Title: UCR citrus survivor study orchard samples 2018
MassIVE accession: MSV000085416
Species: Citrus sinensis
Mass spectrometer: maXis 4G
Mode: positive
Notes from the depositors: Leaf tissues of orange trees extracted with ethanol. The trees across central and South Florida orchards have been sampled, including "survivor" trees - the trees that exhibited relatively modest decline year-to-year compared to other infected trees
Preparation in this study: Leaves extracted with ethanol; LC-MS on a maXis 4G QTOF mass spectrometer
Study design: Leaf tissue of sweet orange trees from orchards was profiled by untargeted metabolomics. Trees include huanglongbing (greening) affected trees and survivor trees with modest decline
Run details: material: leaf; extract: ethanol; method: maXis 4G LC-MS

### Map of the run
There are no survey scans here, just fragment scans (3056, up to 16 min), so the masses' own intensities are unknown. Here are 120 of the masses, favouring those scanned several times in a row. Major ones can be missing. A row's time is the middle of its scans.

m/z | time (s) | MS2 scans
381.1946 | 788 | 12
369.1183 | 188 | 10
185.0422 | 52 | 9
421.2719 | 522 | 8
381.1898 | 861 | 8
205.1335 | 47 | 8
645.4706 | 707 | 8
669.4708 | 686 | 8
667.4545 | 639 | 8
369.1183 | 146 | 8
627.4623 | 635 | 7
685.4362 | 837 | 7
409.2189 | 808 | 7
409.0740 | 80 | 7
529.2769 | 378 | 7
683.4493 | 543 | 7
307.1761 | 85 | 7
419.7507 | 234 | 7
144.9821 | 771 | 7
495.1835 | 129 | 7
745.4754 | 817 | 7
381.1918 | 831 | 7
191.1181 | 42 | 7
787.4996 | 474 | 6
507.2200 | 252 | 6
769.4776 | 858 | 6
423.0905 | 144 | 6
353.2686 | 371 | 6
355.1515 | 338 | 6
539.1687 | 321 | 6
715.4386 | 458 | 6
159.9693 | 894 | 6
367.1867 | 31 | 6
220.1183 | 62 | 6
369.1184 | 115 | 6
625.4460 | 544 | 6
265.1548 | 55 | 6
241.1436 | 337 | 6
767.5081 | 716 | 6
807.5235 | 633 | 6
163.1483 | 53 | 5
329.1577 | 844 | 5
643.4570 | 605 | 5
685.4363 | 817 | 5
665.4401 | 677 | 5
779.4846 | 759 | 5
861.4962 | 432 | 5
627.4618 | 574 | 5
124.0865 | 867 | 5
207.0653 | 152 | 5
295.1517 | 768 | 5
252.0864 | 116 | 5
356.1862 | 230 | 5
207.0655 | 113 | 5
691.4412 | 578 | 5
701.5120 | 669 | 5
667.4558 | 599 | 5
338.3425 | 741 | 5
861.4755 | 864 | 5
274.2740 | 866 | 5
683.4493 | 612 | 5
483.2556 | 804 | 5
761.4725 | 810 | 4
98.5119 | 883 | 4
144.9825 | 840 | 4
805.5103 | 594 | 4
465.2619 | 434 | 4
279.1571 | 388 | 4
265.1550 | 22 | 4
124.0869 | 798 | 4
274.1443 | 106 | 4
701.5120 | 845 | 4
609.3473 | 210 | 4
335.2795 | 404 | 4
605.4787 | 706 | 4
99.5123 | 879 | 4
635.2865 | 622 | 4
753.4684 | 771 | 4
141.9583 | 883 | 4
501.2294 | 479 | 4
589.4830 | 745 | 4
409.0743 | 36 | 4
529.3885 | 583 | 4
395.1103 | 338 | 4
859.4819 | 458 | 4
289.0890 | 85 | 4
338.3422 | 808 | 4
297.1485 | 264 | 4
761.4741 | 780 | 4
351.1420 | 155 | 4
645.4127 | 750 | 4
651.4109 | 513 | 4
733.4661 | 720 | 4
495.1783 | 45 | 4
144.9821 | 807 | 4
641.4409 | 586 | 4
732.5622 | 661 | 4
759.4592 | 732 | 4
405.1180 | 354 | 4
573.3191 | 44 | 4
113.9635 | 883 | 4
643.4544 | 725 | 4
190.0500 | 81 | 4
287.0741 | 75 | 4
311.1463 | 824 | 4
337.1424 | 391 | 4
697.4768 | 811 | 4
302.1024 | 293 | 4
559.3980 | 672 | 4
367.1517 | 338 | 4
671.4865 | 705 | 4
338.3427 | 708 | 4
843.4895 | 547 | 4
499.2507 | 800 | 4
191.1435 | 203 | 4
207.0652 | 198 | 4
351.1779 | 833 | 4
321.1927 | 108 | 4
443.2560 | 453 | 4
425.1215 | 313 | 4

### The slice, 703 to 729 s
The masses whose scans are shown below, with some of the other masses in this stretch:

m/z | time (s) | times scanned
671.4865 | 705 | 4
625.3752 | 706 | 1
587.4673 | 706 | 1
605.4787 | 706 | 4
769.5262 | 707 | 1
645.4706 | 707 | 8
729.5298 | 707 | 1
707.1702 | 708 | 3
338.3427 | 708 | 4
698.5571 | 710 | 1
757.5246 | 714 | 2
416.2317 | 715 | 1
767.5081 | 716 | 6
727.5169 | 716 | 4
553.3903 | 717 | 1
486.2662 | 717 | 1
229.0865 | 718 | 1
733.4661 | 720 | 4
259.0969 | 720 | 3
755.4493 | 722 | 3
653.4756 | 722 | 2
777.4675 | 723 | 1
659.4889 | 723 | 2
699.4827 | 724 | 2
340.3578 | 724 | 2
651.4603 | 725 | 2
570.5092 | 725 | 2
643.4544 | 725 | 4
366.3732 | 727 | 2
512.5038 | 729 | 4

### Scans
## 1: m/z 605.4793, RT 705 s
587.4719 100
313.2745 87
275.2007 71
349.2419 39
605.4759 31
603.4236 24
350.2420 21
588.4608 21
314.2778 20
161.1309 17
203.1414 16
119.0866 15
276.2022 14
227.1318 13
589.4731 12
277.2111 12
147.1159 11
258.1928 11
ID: Ion formula C37H65O6+; adduct and structure open. This scan alone may not settle the call.

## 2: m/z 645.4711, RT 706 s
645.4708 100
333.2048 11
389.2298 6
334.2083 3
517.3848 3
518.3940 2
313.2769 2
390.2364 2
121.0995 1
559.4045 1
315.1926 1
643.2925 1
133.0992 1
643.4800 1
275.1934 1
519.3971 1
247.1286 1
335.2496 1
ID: Ion formula C37H66NaO7+; adduct and structure open. Estimated probability 0.92.
Structure candidates for C37H66O7 [M+Na]+, most likely first: Bullatacin, CCCCCCCCCCC(O)C1CCC(C2CCC(C(O)CCCCCCCCCCC(O)CC3=CC(C)OC3=O)O2)O1, p=13%; none of these, p=87%
Annotated peaks: m/z 315.1926 C18H28NaO3+; m/z 389.2298 C21H34NaO5+; m/z 390.2364 C21H35NaO5+•; m/z 517.3848 C30H54NaO5+ (C7H12O2 lost); m/z 645.4708 C37H66NaO7+ precursor

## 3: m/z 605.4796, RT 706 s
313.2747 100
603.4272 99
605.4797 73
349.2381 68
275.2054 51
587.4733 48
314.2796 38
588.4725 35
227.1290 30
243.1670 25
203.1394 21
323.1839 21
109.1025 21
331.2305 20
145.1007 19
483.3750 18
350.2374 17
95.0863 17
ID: Ion formula C37H65O6+; adduct and structure open. This scan alone may not settle the call.

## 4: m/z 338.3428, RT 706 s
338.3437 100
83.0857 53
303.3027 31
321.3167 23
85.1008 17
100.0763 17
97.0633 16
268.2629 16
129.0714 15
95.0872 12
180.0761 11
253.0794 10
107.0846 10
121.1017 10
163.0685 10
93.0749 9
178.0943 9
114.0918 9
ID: Ion formula probably C22H44NO+.

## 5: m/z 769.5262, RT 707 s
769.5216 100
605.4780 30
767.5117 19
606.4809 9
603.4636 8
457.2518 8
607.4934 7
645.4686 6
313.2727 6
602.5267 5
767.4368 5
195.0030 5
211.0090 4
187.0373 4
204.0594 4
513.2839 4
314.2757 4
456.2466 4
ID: No formula scored well. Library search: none.

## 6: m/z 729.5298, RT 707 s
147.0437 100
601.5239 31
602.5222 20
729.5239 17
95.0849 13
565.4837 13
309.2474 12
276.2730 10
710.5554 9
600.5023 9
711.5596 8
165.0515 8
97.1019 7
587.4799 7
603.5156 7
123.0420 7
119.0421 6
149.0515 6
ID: Low-mass fragments fit 97.1019 C7H13+, 95.0849 C7H11+. No formula scored well. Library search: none.

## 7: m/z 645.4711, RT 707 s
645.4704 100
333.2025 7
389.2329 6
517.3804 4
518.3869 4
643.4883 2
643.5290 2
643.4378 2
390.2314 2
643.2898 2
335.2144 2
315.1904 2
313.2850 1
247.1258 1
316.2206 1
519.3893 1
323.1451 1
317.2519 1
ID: Ion formula probably C37H66NaO7+. This scan alone may not settle the call.

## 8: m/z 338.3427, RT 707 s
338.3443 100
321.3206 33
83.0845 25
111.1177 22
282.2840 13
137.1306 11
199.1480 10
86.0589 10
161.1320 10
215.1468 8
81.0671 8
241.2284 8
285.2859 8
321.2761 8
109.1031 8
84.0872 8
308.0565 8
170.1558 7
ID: Low-mass fragments fit 111.1177 C8H15+. No formula scored well. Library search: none.

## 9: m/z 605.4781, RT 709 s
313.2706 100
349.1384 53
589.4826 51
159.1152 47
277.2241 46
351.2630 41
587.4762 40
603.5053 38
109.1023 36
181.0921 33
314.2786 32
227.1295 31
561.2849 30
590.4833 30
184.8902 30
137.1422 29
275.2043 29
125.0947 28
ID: Ion formula C37H65O6+; adduct and structure open. This scan alone may not settle the call. Much of the strong signal is not assigned to this ion.

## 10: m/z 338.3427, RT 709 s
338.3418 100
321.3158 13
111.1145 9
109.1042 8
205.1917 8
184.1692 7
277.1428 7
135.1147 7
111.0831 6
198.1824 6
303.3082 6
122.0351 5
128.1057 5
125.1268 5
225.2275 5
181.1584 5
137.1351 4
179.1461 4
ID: Likely the lipid FA 22:1 amide (C22H43NO, [M+H]+).

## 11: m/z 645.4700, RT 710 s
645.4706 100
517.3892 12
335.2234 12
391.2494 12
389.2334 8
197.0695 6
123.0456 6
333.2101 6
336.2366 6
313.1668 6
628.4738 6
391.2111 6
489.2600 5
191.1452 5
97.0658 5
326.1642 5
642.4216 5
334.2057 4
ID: Ion formula C37H66NaO7+; adduct and structure open. This scan alone may not settle the call.

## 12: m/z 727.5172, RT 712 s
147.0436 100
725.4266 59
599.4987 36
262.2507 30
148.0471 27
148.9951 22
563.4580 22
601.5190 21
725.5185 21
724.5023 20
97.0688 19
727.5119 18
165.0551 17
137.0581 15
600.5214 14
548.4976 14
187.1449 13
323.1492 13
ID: No formula scored well. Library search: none.

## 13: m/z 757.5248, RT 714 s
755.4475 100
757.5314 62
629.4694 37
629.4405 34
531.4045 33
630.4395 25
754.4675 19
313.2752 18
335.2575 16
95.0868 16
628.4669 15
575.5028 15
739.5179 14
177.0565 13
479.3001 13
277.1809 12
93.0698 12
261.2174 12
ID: Low-mass fragments fit 93.0698 C7H9+. No formula scored well. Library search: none.

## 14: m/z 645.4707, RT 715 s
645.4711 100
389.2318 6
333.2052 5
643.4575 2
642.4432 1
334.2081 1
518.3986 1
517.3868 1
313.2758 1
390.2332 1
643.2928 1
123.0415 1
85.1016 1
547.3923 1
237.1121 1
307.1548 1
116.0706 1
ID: Ion formula probably C37H66NaO7+. This scan alone may not settle the call. Estimated probability 0.81.
Annotated peaks: m/z 85.1016 C6H13+; m/z 123.0415 C5H8NaO2+; m/z 237.1121 C13H17O4+; m/z 307.1548 C17H23O5+; m/z 389.2318 C21H34NaO5+; m/z 518.3986 C32H54O5+•; m/z 645.4711 C37H66NaO7+ precursor

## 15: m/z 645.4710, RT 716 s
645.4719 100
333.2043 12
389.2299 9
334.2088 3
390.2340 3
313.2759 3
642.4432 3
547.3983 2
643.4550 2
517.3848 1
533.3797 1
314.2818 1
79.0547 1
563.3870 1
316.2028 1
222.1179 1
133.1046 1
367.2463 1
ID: Ion formula probably C37H66NaO7+. Estimated probability 0.82.
Annotated peaks: m/z 79.0547 C6H7+; m/z 389.2299 C21H34NaO5+; m/z 517.3848 C30H54NaO5+ (C7H12O2 lost); m/z 533.3797 C30H54NaO6+ (C7H12O lost); m/z 645.4719 C37H66NaO7+ precursor

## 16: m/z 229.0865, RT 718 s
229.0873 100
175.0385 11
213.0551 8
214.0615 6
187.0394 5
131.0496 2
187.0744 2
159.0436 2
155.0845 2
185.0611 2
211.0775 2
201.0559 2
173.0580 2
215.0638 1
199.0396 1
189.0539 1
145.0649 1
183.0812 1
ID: C14H13O3+; most likely C14H12O3 as [M+H]+. No structure assigned. Estimated probability 0.96.
Structure candidates for C14H12O3 [M+H]+, most likely first: Seselin, CC1(C)C=Cc2c(ccc3ccc(=O)oc23)O1, p=19%; Xanthyletin, CC1(C)C=Cc2cc3ccc(=O)oc3cc2O1, p=11%; none of these, p=70%
Annotated peaks: m/z 131.0496 C9H7O+ (C5H6O2 lost); m/z 145.0649 C10H9O+ (C4H4O2 lost); m/z 155.0845 C12H11+ (C2H2O3 lost); m/z 159.0436 C10H7O2+ (C4H6O lost); m/z 175.0385 C10H7O3+ (C4H6 lost); m/z 183.0812 C13H11O+ (CH2O2 lost); m/z 187.0394 C11H7O3+ (C3H6 lost); m/z 187.0744 C12H11O2+ (C2H2O lost); m/z 189.0539 C11H9O3+ (C3H4 lost); m/z 199.0396 C12H7O3+ (C2H6 lost); m/z 213.0551 C13H9O3+ (CH4 lost); m/z 214.0615 C13H10O3+•; m/z 229.0873 C14H13O3+ precursor

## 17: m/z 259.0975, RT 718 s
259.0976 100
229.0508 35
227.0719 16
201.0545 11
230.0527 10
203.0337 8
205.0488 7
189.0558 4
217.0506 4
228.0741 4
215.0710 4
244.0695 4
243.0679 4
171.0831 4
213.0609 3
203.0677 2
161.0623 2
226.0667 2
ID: Ion formula probably C15H15O4+. This scan alone may not settle the call. Estimated probability 0.85.
Annotated peaks: m/z 201.0545 C12H9O3+ (C3H6O lost); m/z 203.0337 C11H7O4+ (C4H8 lost); m/z 205.0488 C11H9O4+ (C4H6 lost); m/z 215.0710 C13H11O3+ (C2H4O lost); m/z 217.0506 C12H9O4+ (C3H6 lost); m/z 229.0508 C13H9O4+ (C2H6 lost); m/z 259.0976 C15H15O4+ precursor

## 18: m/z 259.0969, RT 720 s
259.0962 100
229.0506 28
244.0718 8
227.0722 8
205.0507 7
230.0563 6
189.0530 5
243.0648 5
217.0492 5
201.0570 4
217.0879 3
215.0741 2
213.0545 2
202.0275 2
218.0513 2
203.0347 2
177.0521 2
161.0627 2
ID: C15H15O4+; most likely C15H14O4 as [M+H]+. No structure assigned. Estimated probability 0.89. Class: Coumarins and derivatives.
Structure candidates for C15H14O4 [M+H]+, most likely first: Xanthoxyletin, COc1c2c(cc3oc(=O)ccc13)OC(C)(C)C=C2, p=24%; 5-Methoxyseselin, COc1cc2c(c3oc(=O)ccc13)C=CC(C)(C)O2, p=7%; none of these, p=69%
Annotated peaks: m/z 203.0347 C11H7O4+ (C4H8 lost); m/z 213.0545 C13H9O3+ (C2H6O lost); m/z 217.0492 C12H9O4+ (C3H6 lost); m/z 229.0506 C13H9O4+ (C2H6 lost); m/z 243.0648 C14H11O4+ (CH4 lost); m/z 244.0718 C14H12O4+•; m/z 259.0962 C15H15O4+ precursor

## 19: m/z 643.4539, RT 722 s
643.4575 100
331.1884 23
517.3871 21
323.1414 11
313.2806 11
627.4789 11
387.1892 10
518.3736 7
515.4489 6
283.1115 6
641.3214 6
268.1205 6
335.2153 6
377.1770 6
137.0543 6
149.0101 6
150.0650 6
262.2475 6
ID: No formula scored well. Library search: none.

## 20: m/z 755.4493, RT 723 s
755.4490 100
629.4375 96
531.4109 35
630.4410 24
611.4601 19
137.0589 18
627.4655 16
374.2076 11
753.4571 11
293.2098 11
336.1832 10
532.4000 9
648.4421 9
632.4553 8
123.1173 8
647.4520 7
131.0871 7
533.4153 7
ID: Low-mass fragments fit 123.1173 C9H15+. No formula scored well. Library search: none.

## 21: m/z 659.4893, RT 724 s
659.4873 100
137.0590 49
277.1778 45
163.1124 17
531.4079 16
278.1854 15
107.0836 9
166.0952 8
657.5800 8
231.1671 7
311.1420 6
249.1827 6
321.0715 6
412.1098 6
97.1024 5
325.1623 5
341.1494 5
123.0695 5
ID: Ion formula probably C40H67O7+. This scan alone may not settle the call.

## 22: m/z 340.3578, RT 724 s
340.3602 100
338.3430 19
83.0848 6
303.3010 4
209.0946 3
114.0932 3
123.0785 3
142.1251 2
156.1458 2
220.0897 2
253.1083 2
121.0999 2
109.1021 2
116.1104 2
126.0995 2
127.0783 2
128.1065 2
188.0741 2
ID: Low-mass fragments fit 109.1021 C8H13+, 83.0848 C6H11+. Candidate ion formulas, none certain: C22H46NO+ 0.30. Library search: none.

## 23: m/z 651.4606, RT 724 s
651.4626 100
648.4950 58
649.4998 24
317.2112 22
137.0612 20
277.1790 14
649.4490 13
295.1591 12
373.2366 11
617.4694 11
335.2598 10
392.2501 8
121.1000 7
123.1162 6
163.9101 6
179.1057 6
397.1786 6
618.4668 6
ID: Low-mass fragments fit 123.1162 C9H15+. No formula scored well. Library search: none.

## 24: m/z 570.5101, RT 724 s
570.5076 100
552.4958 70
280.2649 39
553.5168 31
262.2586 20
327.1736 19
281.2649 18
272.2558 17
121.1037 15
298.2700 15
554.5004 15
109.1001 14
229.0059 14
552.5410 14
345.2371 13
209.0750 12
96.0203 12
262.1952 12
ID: Ion formula probably C34H68NO5+.

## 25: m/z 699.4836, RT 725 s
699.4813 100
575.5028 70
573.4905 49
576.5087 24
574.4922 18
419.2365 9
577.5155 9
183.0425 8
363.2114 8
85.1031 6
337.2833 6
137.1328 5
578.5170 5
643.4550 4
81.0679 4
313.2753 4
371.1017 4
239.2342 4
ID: Ion formula probably C40H68NaO8+. This scan alone may not settle the call. Estimated probability 0.89.
Annotated peaks: m/z 137.1328 C10H17+; m/z 183.0425 C10H8NaO2+; m/z 313.2753 C19H37O3+; m/z 363.2114 C28H27+; m/z 573.4905 C37H65O4+ (C3H3NaO4 lost); m/z 699.4813 C40H68NaO8+ precursor

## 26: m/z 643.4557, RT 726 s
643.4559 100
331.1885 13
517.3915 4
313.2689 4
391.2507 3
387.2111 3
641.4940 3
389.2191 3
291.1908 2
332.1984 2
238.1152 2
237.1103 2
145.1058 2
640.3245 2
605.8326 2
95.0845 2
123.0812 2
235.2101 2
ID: Low-mass fragments fit 123.0812 C8H11O+. No formula scored well. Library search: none.

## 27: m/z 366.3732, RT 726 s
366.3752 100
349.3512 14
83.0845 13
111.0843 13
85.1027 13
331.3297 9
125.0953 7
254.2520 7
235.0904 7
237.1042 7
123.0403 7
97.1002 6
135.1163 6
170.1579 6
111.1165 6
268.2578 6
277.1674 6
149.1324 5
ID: Ion formula probably C24H48NO+.

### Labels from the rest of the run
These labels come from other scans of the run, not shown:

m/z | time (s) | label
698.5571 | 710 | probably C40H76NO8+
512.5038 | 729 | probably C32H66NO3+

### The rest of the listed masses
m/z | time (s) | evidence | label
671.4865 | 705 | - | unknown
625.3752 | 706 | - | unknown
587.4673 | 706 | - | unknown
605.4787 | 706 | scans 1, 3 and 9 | probably C37H65O6+
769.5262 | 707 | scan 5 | unknown
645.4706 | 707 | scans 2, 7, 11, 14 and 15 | C37H66NaO7+
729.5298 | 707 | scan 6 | unknown
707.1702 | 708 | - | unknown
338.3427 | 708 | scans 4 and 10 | likely FA 22:1 amide, C22H43NO [M+H]+, usually a lab contaminant
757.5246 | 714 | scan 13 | unknown
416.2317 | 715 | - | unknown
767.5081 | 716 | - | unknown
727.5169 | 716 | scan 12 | unknown
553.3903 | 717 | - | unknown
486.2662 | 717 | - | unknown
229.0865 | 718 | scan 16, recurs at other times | probably C14H12O3 [M+H]+ (perhaps background, or a peak's tail)
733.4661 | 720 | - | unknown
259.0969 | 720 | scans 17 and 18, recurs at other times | probably C15H14O4 [M+H]+ (perhaps background, or a peak's tail)
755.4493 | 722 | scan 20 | unknown
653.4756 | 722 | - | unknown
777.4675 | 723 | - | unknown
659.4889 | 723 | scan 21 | tentatively C40H67O7+
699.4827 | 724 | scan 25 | tentatively C40H68NaO8+
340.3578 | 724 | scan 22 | unknown
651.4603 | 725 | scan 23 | unknown
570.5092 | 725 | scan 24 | tentatively C34H68NO5+
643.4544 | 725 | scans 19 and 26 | unknown
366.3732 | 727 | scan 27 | tentatively C24H48NO+